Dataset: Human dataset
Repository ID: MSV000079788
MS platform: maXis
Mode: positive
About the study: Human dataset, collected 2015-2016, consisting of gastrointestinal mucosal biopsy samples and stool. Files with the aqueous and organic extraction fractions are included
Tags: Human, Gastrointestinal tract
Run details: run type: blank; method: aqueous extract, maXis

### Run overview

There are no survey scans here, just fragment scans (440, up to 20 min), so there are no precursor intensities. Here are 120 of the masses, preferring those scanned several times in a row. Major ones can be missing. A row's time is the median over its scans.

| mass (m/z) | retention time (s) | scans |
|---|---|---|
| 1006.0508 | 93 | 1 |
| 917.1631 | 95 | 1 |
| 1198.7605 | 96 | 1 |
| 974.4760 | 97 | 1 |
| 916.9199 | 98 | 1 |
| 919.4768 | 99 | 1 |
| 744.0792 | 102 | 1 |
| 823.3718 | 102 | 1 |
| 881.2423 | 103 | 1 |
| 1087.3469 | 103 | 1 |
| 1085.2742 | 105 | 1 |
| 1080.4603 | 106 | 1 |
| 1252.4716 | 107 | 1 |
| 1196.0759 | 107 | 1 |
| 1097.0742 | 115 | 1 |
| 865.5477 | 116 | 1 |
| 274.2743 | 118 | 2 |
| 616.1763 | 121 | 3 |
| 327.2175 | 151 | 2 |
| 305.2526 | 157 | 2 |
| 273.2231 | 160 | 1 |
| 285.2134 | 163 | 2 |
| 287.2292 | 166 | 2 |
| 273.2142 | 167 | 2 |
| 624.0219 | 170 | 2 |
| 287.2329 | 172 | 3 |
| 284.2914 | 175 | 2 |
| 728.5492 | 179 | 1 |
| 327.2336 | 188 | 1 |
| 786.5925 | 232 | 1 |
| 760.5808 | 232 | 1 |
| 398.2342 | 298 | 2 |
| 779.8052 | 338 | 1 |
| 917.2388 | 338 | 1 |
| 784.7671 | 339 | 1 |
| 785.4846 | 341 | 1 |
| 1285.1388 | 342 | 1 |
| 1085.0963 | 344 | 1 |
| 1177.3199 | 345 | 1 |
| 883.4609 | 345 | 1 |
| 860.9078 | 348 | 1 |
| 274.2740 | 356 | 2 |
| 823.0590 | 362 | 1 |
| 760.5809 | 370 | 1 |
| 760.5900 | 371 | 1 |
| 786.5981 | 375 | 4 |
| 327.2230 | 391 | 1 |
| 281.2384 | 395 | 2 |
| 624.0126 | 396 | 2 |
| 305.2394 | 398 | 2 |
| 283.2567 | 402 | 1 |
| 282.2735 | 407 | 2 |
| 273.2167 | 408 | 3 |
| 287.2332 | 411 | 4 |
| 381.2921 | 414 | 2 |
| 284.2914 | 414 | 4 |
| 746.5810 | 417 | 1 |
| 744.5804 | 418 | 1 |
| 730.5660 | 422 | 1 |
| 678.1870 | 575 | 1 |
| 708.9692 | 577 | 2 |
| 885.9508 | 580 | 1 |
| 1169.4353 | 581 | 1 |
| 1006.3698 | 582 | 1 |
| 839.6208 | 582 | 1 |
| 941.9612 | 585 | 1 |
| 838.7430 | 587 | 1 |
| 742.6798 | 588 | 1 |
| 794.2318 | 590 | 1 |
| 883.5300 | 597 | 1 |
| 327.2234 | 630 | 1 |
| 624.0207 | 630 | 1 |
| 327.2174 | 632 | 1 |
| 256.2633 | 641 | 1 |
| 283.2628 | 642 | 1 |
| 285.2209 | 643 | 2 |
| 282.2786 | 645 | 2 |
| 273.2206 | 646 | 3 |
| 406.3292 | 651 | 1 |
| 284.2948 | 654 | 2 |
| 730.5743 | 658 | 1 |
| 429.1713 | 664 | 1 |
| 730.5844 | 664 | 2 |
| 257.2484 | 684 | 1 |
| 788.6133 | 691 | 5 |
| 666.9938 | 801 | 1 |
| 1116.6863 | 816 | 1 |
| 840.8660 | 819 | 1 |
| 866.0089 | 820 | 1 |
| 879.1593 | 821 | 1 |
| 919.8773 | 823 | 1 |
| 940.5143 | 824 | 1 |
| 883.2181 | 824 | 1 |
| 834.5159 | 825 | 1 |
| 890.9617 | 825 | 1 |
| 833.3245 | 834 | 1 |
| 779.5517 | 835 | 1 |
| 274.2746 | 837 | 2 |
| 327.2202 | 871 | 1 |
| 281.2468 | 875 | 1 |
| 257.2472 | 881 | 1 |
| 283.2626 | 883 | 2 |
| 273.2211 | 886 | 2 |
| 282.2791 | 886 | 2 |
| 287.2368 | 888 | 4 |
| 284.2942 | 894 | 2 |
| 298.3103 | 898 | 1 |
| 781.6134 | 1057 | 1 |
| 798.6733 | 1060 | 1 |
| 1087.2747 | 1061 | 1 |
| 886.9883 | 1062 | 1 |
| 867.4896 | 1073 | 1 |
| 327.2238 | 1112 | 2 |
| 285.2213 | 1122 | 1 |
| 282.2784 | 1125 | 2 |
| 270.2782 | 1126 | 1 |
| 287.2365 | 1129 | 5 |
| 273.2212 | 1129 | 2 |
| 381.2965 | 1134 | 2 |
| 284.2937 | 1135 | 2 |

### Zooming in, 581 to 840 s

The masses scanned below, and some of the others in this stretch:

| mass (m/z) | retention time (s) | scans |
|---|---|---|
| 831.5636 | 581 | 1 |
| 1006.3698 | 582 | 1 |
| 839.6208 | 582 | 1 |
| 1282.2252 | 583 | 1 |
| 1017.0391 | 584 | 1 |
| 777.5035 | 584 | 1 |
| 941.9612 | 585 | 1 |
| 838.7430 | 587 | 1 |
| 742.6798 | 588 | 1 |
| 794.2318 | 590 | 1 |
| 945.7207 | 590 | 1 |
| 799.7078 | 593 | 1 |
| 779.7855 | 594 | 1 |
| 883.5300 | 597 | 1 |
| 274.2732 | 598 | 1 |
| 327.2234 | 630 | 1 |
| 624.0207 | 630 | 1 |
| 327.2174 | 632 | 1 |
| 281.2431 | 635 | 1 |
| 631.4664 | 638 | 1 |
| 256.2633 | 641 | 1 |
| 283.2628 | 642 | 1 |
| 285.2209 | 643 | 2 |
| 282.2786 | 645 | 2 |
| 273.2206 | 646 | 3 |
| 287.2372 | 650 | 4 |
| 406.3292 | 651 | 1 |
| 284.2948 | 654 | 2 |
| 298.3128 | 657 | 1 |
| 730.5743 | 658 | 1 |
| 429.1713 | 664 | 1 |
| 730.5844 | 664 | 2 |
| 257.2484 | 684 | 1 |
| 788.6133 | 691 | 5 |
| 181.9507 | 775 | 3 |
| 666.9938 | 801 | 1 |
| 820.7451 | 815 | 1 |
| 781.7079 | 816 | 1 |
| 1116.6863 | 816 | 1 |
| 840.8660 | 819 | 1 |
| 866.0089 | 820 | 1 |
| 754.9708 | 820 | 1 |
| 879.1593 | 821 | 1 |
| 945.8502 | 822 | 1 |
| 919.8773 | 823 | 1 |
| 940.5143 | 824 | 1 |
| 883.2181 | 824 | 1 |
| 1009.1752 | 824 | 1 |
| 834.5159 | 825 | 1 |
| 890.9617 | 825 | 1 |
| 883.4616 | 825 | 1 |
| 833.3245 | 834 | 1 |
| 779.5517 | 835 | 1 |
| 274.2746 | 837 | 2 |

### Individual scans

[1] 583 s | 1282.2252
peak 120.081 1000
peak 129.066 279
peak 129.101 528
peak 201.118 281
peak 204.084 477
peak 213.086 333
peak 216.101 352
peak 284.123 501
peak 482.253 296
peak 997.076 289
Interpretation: Unassigned.

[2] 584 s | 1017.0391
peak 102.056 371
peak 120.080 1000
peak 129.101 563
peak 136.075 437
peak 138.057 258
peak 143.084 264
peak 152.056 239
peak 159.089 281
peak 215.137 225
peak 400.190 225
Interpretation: Fragments with one fitting formula: 102.056 C4H8NO2+.

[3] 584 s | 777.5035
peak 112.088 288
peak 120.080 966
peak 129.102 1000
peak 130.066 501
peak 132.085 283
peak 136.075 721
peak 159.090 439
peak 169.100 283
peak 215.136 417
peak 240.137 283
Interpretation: Fragments with one fitting formula: 130.066 C9H8N+. Possible markers: 130.066 (indole methylene).

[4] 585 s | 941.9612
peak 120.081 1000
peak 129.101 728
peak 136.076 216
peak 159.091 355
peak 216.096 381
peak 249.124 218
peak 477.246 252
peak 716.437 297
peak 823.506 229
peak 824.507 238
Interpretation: Fragments with one fitting formula: 136.076 C8H10NO+. Possible markers: 136.076 (tyrosine immonium).

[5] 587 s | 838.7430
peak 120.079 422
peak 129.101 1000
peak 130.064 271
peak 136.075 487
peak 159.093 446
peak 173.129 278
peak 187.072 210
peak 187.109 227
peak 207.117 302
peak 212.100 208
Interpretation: Unassigned.

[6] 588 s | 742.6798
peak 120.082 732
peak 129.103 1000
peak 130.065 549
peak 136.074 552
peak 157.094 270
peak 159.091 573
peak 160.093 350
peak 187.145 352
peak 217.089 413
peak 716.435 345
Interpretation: Fragments with one fitting formula: 130.065 C9H8N+. Possible markers: 130.065 (indole methylene).

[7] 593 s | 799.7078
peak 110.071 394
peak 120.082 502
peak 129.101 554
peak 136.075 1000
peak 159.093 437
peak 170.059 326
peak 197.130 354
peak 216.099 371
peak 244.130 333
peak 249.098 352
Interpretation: No annotation.

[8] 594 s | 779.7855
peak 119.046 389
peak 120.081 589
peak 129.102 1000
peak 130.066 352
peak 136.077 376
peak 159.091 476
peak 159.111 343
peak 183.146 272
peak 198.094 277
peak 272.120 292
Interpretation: Fragments with one fitting formula: 159.091 C10H11N2+, 130.066 C9H8N+. Possible markers: 159.091 (tryptophan immonium), 130.066 (indole methylene).

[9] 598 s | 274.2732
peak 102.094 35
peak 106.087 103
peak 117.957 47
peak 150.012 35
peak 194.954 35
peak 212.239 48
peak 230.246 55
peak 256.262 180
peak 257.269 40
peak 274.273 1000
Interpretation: Ion formula C16H36NO2+; adduct and structure open.

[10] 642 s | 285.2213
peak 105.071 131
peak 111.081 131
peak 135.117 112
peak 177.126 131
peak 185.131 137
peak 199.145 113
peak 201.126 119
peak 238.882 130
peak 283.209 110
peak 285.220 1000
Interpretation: Tentative composition C20H29O+.

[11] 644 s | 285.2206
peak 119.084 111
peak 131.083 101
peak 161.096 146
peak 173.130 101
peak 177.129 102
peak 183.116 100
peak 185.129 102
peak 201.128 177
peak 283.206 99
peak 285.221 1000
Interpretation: Ion formula C20H29O+; adduct and structure open.

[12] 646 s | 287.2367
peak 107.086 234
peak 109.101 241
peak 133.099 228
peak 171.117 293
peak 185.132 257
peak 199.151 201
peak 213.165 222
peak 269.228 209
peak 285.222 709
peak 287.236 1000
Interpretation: Ion formula C20H31O+; adduct and structure open.

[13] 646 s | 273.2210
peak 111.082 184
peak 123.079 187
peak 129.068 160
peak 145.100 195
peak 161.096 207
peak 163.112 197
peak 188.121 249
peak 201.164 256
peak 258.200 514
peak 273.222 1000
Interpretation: Ion formula C19H29O+; adduct and structure open.

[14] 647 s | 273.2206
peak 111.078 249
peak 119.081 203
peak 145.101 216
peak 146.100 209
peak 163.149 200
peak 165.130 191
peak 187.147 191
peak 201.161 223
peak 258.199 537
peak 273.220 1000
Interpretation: Ion formula C19H29O+; adduct and structure open.

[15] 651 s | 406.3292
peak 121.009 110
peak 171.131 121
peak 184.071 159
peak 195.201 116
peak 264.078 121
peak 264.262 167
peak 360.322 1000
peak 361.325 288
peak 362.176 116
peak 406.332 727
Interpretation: Tentative composition C25H44NO3+.

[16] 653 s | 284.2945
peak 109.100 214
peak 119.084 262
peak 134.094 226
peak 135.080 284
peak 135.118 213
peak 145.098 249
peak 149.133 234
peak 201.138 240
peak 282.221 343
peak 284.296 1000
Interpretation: Tentative composition C18H38NO+. Much of the strong signal is not assigned to this ion.

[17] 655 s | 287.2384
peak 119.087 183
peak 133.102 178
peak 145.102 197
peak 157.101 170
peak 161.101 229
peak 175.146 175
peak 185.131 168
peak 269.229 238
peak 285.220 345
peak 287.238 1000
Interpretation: Ion formula C20H31O+; adduct and structure open.

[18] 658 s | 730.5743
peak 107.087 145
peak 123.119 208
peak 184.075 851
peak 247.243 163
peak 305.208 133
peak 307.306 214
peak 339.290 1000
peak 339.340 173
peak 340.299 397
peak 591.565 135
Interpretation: Tentative composition C41H81NO7P+. Confidence 0.81. Class: Glycerophospholipids.
Peak assignments: 340.299 C24H38N+; 339.290 C21H39O3+; 305.208 C19H29O3+; 247.243 C18H31+; 184.075 C12H10NO+

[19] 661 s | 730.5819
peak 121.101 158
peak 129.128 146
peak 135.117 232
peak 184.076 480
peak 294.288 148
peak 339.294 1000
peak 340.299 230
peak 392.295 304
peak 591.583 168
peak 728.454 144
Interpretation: Fragments with one fitting formula: 135.117 C10H15+, 129.128 C8H17O+, 121.101 C9H13+.

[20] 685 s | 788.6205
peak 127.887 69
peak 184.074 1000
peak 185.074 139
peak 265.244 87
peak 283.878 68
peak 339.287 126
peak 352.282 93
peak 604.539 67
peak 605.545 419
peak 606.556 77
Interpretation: C44H87NO8P+; most likely C44H86NO8P as [M+H]+. No structure assigned. Confidence 0.72. Class: Glycerophospholipids. This scan alone may not settle the call.
Peak assignments: 352.282 C21H38NO3+; 339.287 C21H39O3+

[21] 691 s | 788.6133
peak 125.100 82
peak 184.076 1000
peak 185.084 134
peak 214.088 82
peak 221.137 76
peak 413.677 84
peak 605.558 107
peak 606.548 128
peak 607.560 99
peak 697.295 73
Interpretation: Likely the lipid PC 36:1 (C44H86NO8P, [M+H]+). Confidence 0.74.
Peak assignments: 605.558 C36H78O4P+ (C8H9NO4 lost); 184.076 C12H10NO+

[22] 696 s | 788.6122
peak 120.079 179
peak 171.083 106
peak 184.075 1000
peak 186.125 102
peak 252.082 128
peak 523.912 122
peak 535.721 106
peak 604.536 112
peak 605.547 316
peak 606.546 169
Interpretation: phosphatidylcholine; PC 36:1; C44H86NO8P; [M+H]+. Only the total of carbons and double bonds is known.
Peak assignments: 606.546 C38H72NO4+ (C6H15O4P lost); 605.547 C39H73O4+ (C5H14NO4P lost); 184.075 C12H10NO+

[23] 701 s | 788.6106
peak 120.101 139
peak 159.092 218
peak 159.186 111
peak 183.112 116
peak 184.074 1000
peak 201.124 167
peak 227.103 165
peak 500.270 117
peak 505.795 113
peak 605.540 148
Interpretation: Level 3: PC 36:1 | C44H86NO8P | [M+H]+.
Peak assignments: 227.103 C8H20O5P+; 183.112 C7H20O3P+; 120.101 C5H14NO2+

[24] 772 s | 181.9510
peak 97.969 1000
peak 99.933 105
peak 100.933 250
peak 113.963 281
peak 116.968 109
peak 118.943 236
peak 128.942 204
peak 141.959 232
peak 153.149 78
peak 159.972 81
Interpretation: Likely inorganic or metal-containing ion. Confidence 0.80.

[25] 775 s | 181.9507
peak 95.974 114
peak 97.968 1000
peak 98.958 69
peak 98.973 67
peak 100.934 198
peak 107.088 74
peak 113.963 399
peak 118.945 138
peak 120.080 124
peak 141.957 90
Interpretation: Likely inorganic or metal-containing ion. Confidence 0.80.

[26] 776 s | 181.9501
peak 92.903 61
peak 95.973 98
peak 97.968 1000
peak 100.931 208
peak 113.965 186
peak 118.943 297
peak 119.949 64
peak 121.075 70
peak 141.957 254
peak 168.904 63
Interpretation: Likely inorganic or metal-containing ion. Confidence 0.80.

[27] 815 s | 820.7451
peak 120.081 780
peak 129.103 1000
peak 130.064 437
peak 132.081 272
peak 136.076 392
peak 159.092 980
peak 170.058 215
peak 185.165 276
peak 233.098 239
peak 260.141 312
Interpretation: Fragments with one fitting formula: 132.081 C9H10N+.

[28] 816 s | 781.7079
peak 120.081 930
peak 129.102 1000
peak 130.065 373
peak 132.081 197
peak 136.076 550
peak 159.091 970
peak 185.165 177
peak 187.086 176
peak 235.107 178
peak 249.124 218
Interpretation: Fragments with one fitting formula: 132.081 C9H10N+, 130.065 C9H8N+. Possible markers: 130.065 (indole methylene).

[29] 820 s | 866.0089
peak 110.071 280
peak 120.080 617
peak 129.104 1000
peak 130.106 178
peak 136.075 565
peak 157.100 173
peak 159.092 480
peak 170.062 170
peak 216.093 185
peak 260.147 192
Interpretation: No confident match or formula.

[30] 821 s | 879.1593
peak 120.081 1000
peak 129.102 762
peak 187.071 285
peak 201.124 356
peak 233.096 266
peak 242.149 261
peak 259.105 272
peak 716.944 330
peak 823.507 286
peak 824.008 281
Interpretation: No confident match or formula.

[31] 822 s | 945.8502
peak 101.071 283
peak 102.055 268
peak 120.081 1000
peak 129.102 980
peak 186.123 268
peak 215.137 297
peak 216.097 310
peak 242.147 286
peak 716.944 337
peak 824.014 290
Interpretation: Fragments with one fitting formula: 102.055 C4H8NO2+, 101.071 C4H9N2O+.

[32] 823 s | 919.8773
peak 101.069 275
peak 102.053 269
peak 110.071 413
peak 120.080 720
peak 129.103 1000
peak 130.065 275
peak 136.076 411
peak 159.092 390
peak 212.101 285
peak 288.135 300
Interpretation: Fragments with one fitting formula: 130.065 C9H8N+, 101.069 C4H9N2O+. Possible markers: 130.065 (indole methylene).

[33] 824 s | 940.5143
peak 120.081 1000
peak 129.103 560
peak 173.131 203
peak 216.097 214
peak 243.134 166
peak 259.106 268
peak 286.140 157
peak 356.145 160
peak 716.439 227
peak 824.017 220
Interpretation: No confident match or formula.

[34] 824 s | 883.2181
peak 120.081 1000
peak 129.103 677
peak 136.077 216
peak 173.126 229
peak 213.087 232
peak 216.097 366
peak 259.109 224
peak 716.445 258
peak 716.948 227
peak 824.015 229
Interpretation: No annotation.

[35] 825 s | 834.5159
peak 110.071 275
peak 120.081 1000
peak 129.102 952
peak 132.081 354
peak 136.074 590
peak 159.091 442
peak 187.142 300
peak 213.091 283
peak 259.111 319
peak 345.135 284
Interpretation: Fragments with one fitting formula: 132.081 C9H10N+.

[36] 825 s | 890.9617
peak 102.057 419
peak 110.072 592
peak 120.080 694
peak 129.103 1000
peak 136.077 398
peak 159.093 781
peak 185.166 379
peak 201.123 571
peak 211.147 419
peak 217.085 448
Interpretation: Unknown.

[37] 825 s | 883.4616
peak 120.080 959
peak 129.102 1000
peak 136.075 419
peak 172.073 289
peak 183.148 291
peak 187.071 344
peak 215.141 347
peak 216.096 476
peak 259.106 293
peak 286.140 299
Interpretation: No annotation.

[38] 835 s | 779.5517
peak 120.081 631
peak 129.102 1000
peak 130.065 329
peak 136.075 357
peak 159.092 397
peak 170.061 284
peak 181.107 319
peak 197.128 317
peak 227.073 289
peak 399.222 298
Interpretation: Fragments with one fitting formula: 130.065 C9H8N+. Possible markers: 130.065 (indole methylene).

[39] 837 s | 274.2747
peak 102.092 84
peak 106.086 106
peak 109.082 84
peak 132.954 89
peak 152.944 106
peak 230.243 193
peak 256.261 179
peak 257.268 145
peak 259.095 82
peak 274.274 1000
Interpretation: Tentative composition C16H36NO2+.

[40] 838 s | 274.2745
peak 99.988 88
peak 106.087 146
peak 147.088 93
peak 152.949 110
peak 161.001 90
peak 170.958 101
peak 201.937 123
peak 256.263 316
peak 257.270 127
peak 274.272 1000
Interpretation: Tentative composition C16H36NO2+.

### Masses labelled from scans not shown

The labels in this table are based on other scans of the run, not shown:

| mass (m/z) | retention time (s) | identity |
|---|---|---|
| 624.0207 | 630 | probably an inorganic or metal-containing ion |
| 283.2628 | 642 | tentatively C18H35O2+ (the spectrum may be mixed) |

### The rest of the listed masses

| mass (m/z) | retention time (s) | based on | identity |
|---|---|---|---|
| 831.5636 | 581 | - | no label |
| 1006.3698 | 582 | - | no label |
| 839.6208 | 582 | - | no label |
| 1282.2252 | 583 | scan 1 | no label |
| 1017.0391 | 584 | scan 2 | no label |
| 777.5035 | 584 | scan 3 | no label |
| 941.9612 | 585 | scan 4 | no label |
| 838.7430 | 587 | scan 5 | no label |
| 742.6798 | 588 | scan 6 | no label |
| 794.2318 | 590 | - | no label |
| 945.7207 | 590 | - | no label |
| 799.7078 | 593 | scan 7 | no label |
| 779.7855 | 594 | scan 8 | no label |
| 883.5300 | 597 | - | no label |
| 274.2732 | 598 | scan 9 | probably C16H36NO2+ |
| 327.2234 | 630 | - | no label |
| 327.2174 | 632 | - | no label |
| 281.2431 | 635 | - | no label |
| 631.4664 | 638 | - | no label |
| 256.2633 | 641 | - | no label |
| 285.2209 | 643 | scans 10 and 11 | tentatively C20H29O+ |
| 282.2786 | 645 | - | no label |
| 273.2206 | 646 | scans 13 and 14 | probably C19H29O+ |
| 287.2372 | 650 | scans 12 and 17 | probably C20H31O+ |
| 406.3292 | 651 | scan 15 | tentatively C25H44NO3+ |
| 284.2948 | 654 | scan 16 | tentatively C18H38NO+ (the spectrum may be mixed) |
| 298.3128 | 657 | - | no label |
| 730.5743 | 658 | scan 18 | tentatively C41H81NO7P+ |
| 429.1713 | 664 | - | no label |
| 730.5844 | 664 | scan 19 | no label |
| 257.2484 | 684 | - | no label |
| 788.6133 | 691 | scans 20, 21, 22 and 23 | likely PC 36:1, C44H86NO8P [M+H]+ |
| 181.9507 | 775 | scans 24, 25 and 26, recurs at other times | probably an inorganic or metal-containing ion (perhaps background, or a peak's tail) |
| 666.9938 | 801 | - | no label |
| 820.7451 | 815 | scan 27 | no label |
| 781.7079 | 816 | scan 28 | no label |
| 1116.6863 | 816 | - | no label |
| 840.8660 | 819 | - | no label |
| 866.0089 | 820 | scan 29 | no label |
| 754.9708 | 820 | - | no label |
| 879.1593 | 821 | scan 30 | no label |
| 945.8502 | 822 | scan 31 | no label |
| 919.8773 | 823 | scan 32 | no label |
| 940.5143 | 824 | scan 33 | no label |
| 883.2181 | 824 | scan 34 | no label |
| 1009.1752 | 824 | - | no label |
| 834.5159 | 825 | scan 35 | no label |
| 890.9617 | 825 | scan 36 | no label |
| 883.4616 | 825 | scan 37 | no label |
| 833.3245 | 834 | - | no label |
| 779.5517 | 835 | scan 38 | no label |
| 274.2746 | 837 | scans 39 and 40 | tentatively C16H36NO2+ |